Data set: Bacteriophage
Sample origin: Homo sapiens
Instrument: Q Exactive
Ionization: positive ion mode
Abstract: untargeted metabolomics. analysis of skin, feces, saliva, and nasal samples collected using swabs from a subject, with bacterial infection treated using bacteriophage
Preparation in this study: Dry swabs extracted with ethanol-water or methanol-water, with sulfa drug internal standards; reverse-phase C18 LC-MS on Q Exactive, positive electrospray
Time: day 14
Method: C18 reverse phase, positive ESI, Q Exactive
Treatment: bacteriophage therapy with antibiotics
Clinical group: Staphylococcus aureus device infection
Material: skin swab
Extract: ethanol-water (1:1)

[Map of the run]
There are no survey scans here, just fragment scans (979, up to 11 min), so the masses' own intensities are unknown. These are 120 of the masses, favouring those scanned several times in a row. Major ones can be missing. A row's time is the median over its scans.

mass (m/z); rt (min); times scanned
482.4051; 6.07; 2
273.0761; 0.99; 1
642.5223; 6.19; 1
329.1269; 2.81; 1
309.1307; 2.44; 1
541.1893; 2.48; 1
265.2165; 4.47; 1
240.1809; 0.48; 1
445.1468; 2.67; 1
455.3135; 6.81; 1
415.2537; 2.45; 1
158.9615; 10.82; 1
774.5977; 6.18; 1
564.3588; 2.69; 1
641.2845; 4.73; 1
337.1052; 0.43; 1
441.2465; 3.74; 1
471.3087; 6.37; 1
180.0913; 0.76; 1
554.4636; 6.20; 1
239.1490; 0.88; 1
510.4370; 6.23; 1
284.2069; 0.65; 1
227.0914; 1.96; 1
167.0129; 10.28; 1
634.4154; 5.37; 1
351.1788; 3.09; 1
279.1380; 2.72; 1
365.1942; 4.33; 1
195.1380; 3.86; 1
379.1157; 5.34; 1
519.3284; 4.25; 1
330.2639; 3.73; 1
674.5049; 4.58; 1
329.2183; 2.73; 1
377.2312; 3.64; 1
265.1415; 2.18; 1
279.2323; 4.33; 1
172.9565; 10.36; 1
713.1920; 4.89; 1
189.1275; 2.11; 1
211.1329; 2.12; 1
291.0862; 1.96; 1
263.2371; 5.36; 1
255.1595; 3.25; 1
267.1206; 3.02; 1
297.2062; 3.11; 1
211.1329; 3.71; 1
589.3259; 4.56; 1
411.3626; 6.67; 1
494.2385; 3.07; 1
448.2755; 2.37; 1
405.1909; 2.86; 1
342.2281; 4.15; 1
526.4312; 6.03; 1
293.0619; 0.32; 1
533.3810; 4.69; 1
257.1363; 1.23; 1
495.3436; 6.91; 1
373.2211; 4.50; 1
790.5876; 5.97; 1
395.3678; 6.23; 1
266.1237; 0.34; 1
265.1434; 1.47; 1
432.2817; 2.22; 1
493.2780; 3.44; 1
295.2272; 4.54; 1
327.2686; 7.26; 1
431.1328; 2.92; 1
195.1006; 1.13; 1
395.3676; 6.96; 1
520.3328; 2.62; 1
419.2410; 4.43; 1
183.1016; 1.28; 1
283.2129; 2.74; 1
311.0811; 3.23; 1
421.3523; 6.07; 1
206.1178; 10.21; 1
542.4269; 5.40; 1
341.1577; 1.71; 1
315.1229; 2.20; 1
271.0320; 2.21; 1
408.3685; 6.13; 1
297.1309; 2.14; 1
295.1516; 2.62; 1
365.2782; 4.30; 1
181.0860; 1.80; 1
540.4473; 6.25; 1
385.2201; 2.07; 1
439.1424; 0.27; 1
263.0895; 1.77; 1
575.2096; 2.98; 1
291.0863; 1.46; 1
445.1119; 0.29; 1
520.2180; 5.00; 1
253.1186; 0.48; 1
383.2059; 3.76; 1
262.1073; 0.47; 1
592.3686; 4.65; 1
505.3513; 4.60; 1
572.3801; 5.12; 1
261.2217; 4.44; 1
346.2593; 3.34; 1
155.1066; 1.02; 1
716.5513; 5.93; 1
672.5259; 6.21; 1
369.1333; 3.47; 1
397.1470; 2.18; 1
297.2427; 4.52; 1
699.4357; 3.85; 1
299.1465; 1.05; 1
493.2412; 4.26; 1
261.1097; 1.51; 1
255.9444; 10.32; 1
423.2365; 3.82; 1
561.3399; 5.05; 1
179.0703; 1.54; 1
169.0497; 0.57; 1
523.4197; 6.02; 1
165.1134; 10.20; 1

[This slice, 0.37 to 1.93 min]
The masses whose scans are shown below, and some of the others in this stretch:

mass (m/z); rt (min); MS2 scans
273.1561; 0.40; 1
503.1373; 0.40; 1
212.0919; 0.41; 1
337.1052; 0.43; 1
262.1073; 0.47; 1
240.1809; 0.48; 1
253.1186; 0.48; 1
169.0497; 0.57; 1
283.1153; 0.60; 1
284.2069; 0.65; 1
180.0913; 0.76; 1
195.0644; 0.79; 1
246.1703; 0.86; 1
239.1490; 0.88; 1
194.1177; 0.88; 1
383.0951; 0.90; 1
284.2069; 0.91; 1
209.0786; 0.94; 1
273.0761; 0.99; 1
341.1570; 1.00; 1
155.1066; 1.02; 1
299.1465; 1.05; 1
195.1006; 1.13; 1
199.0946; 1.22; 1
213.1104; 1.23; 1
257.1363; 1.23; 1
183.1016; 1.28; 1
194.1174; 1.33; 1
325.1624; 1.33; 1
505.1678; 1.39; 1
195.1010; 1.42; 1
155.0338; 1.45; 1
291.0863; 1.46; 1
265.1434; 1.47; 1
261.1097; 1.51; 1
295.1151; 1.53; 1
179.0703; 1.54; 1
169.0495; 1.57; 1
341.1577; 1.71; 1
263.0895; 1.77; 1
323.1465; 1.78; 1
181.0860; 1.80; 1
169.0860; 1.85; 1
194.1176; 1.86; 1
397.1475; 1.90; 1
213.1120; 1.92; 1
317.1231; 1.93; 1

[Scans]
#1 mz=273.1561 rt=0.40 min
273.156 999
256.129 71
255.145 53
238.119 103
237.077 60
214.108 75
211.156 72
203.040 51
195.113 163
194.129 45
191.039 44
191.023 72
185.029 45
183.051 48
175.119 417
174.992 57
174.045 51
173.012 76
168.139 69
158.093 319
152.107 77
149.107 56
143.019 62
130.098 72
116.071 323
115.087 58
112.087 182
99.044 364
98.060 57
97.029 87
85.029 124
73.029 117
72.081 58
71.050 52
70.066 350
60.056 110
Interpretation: C11H21N4O4+; most likely C11H20N4O4 as [M+H]+. No structure assigned. Class: Carboxylic acids and derivatives.
Assigned peaks:
- 273.156 = precursor
- 256.129 = C11H18N3O4+ (NH3 lost)
- 255.145 = C11H19N4O3+ (H2O lost)
- 238.119 = C11H16N3O3+ (H2O + NH3 lost)
- 214.108 = C10H16NO4+ (CH5N3 lost)
- 211.156 = C10H19N4O+ (CH2O3 lost)
- 195.113 = C10H15N2O2+ (CH6N2O2 lost)
- 194.129 = C10H16N3O+ (CH5NO3 lost)
- 175.119 = C6H15N4O2+ (C5H6O2 lost)
- 168.139 = C10H18NO+ (CH3N3O3 lost)
- 158.093 = C6H12N3O2+ (C5H9NO2 lost)
- 152.107 = C9H14NO+ (C2H7N3O3 lost)
- 149.107 = C9H13N2+ (C2H8N2O4 lost)
- 130.098 = C5H12N3O+ (C6H9NO3 lost)
- 116.071 = C5H10NO2+ (C6H11N3O2 lost)
- 115.087 = C5H11N2O+ (C6H10N2O3 lost)
- 112.087 = C5H10N3+ (C6H11NO4 lost)
- 99.044 = C5H7O2+ (C6H14N4O2 lost)
- 98.060 = C5H8NO+ (C6H13N3O3 lost)
- 97.029 = C5H5O2+ (C6H16N4O2 lost)
- 85.029 = C4H5O2+ (C7H16N4O2 lost)
- 73.029 = C3H5O2+
- 72.081 = C4H10N+
- 71.050 = C4H7O+
- 70.066 = C4H8N+

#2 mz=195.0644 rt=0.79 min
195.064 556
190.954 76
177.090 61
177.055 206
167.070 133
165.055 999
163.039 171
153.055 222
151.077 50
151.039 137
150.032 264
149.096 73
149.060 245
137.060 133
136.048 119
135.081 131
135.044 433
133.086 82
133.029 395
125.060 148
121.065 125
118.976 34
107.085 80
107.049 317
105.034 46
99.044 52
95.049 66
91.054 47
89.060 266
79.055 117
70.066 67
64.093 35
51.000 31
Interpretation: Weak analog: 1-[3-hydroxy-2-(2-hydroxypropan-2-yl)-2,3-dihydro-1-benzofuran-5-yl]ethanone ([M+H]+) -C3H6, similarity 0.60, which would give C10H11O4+. Neutral losses: CH2O to 165.055, C2H2O to 153.055, CH2O2 to 149.060, C2H4O2 to 135.044. Low-mass fragments fit 153.055 C8H9O3+, 135.081 C9H11O+, 133.086 C6H13O3+, 125.060 C7H9O2+, 121.065 C8H9O+, 107.085 C8H11+, 107.049 C7H7O+, 99.044 C5H7O2+, 95.049 C6H7O+, 89.060 C4H9O2+, 79.055 C6H7+.

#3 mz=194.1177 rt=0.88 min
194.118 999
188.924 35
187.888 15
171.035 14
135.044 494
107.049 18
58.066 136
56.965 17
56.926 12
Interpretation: C11H16NO2+; most likely C11H16NO2 as [M]+. No structure assigned.
Assigned peaks:
- 194.118 = precursor
- 135.044 = C8H7O2+ (C3H9N lost)
- 58.066 = C3H8N+ (C8H8O2 lost)
Ranked candidates for C11H16NO2 [M]+:
- (4-carboxyphenyl)methyl-trimethylazanium, C[N+](C)(C)Cc1ccc(C(=O)O)cc1 (51%)
- (3-carboxyphenyl)methyl-trimethylazanium, C[N+](C)(C)Cc1cccc(C(=O)O)c1 (6%)
- none of these (43%)

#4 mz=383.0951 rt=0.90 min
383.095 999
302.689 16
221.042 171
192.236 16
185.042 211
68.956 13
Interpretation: C15H20NaO10+; most likely C15H20O10 as [M+Na]+. No structure assigned.
Assigned peaks:
- 383.095 = precursor
- 221.042 = C9H10NaO5+ (C6H10O5 lost)
- 185.042 = C6H10NaO5+ (C9H10O5 lost)
Ranked candidates for C15H20O10 [M+Na]+:
- Glucosyringic acid, COc1cc(C(=O)O)cc(OC)c1OC1OC(CO)C(O)C(O)C1O (12%)
- Benzoic acid + 1O, 2MeO, O-Hex, COc1cc(C(=O)OC2OC(CO)C(O)C(O)C2O)cc(OC)c1O (9%)
- COc1cc(C(=O)OC2OC(CO)C(O)C(O)C2O)cc(O)c1OC (8%)
- none of these (71%)

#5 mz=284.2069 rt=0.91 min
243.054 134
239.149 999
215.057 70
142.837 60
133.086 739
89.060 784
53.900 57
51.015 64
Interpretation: [M+NH4]+ of C12H26O6; best candidate, uncertain: 3,6,9,12,15-Pentaoxaheptadecan-1-ol, CCOCCOCCOCCOCCOCCO. Class: Organooxygen compounds.
Assigned peaks:
- 239.149 = C10H23O6+ (C2H7N lost)
- 133.086 = C6H13O3+
- 89.060 = C4H9O2+
Ranked candidates for C12H26O6 [M+NH4]+:
- 3,6,9,12,15-Pentaoxaheptadecan-1-ol, CCOCCOCCOCCOCCOCCO (53%)
- none of these (47%)

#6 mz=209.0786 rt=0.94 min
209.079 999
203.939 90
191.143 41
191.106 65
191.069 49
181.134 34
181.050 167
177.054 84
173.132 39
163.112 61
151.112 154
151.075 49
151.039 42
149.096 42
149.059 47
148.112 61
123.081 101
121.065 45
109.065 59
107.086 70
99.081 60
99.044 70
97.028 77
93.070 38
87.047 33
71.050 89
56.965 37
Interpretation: Tentative composition C9H14NaO4+.

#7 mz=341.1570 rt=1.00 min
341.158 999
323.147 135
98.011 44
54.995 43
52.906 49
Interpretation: Tentative composition C15H26NaO7+.

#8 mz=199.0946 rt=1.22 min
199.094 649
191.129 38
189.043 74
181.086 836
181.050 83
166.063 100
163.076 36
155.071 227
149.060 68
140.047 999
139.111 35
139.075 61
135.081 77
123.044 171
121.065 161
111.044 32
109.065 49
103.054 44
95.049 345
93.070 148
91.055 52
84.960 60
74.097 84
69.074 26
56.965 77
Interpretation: Tentative composition C8H16NaO4+. This ion alone may not settle the call.

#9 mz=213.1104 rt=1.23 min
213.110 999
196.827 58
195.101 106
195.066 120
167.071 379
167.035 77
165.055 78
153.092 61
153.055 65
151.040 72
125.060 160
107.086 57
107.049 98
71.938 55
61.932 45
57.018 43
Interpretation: Neutral losses: H2O to 195.101. Low-mass fragments fit 167.071 C9H11O3+, 153.055 C8H9O3+, 125.060 C7H9O2+, 107.049 C7H7O+.

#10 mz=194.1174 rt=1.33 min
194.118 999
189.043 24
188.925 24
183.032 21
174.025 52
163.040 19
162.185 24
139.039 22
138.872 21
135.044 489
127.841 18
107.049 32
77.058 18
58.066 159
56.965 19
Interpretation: C11H16NO2+; most likely C11H15NO2 as [M+H]+. No structure assigned. A better scan would help confirm this.
Assigned peaks:
- 194.118 = precursor
- 135.044 = C8H7O2+ (C3H9N lost)
- 107.049 = C7H7O+ (C4H9NO lost)
- 58.066 = C3H8N+ (C8H8O2 lost)
Ranked candidates for C11H15NO2 [M+H]+:
- pentyl pyridine-4-carboxylate, CCCCCOC(=O)c1ccncc1 (15%)
- none of these (85%)

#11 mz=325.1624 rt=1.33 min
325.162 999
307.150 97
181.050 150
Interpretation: The ion is C15H26NaO6+. A better scan would help confirm this.

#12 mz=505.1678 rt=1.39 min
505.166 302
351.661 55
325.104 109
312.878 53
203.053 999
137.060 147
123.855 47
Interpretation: Tentatively Hovetrichoside A, COc1cc(C(CO)C(OC2OC(CO)C(O)C(O)C2O)c2ccc(O)c(OC)c2)ccc1O or a related isomer (C23H30O11, [M+Na]+).
Assigned peaks:
- 505.166 = precursor
- 325.104 = C17H18NaO5+ (C6H12O6 lost)
- 203.053 = C6H12NaO6+
- 137.060 = C8H9O2+

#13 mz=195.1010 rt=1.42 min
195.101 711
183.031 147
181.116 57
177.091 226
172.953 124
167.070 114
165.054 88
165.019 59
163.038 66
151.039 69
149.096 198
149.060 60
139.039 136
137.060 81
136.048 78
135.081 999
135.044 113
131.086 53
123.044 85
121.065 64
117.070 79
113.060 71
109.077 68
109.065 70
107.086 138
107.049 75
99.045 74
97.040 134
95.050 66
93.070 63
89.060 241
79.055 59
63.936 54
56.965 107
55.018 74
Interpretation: Tentative composition C11H15O3+. A better scan would help confirm this.
Assigned peaks:
- 195.101 = precursor
- 177.091 = C11H13O2+ (H2O lost)
- 167.070 = C9H11O3+ (C2H4 lost)
- 165.054 = C9H9O3+ (C2H6 lost)
- 151.039 = C8H7O3+ (C3H8 lost)
- 149.096 = C10H13O+ (CH2O2 lost)
- 149.060 = C9H9O2+ (C2H6O lost)
- 139.039 = C7H7O3+ (C4H8 lost)
- 137.060 = C8H9O2+ (C3H6O lost)
- 135.081 = C9H11O+ (C2H4O2 lost)
- 135.044 = C8H7O2+ (C3H8O lost)
- 131.086 = C10H11+ (CH2O2 + H2O lost)
- 123.044 = C7H7O2+ (C4H8O lost)
- 121.065 = C8H9O+ (C3H6O2 lost)
- 117.070 = C9H9+ (C2H6O3 lost)
- 113.060 = C6H9O2+ (C5H6O lost)
- 109.065 = C7H9O+ (C4H6O2 lost)
- 107.086 = C8H11+ (C3H4O3 lost)
- 107.049 = C7H7O+ (C4H8O2 lost)
- 99.045 = C5H7O2+ (C6H8O lost)
- 95.050 = C6H7O+ (C5H8O2 lost)
- 93.070 = C7H9+ (C4H6O3 lost)
- 79.055 = C6H7+ (C5H8O3 lost)
- 55.018 = C3H3O+ (C8H12O2 lost)

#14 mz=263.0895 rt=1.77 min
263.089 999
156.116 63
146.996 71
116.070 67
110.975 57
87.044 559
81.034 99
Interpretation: Low-mass fragments fit 87.044 C4H7O2+, 81.034 C5H5O+.

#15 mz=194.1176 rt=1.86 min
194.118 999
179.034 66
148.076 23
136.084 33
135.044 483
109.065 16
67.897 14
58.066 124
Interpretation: C11H16NO2+; most likely C11H16NO2 as [M]+. No structure assigned.
Assigned peaks:
- 194.118 = precursor
- 148.076 = C9H10NO+ (C2H6O lost)
- 135.044 = C8H7O2+ (C3H9N lost)
- 58.066 = C3H8N+ (C8H8O2 lost)
Ranked candidates for C11H16NO2 [M]+:
- (4-carboxyphenyl)methyl-trimethylazanium, C[N+](C)(C)Cc1ccc(C(=O)O)cc1 (50%)
- (3-carboxyphenyl)methyl-trimethylazanium, C[N+](C)(C)Cc1cccc(C(=O)O)c1 (6%)
- none of these (44%)

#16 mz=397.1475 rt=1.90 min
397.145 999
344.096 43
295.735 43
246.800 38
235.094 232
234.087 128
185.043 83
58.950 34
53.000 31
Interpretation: Tentatively Dihydrosyringin, COc1cc(CCCO)cc(OC)c1OC1OC(CO)C(O)C(O)C1O or a related isomer (C17H26O9, [M+Na]+).
Assigned peaks:
- 397.145 = precursor
- 235.094 = C11H16NaO4+ (C6H10O5 lost)
- 234.087 = C11H15NaO4+•
- 185.043 = C6H10NaO5+
- 53.000 = CH2NaO+

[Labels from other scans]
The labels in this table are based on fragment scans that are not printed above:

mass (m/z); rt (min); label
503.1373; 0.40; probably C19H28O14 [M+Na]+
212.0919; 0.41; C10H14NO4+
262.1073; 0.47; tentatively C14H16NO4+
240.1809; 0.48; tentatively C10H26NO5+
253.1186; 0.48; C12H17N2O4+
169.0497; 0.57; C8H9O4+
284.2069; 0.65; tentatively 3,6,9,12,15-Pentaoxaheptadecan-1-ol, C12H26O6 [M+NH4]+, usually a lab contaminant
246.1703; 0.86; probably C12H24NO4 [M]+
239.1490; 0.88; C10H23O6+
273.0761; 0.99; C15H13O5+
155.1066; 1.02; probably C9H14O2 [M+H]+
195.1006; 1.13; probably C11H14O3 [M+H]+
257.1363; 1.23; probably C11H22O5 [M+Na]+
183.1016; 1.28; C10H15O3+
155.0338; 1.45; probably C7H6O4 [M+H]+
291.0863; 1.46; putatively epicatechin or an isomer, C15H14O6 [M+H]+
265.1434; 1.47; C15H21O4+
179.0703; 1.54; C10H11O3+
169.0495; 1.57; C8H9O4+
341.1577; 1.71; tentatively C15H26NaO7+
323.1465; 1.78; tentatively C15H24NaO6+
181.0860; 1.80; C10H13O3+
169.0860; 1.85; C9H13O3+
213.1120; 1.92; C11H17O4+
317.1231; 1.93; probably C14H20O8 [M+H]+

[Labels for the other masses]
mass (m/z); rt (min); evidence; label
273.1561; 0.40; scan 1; probably C11H20N4O4 [M+H]+
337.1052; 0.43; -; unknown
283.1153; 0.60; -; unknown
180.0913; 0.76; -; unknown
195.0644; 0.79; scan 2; unknown
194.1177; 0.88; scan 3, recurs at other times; probably C11H16NO2 [M]+ (perhaps background, or a peak's tail)
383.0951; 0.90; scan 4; probably C15H20O10 [M+Na]+
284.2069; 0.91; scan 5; tentatively 3,6,9,12,15-Pentaoxaheptadecan-1-ol, C12H26O6 [M+NH4]+, usually a lab contaminant
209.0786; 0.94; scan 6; tentatively C9H14NaO4+
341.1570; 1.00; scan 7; tentatively C15H26NaO7+
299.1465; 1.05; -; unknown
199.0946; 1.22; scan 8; tentatively C8H16NaO4+
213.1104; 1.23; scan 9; unknown
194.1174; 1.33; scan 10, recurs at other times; probably C11H15NO2 [M+H]+ (perhaps background, or a peak's tail)
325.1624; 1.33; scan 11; probably C15H26NaO6+
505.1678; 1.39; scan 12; tentatively Hovetrichoside A or an isomer, C23H30O11 [M+Na]+
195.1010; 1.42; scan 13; tentatively C11H15O3+
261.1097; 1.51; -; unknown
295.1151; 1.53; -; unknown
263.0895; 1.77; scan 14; unknown
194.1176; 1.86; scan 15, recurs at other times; probably C11H16NO2 [M]+ (perhaps background, or a peak's tail)
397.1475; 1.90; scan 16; tentatively Dihydrosyringin or an isomer, C17H26O9 [M+Na]+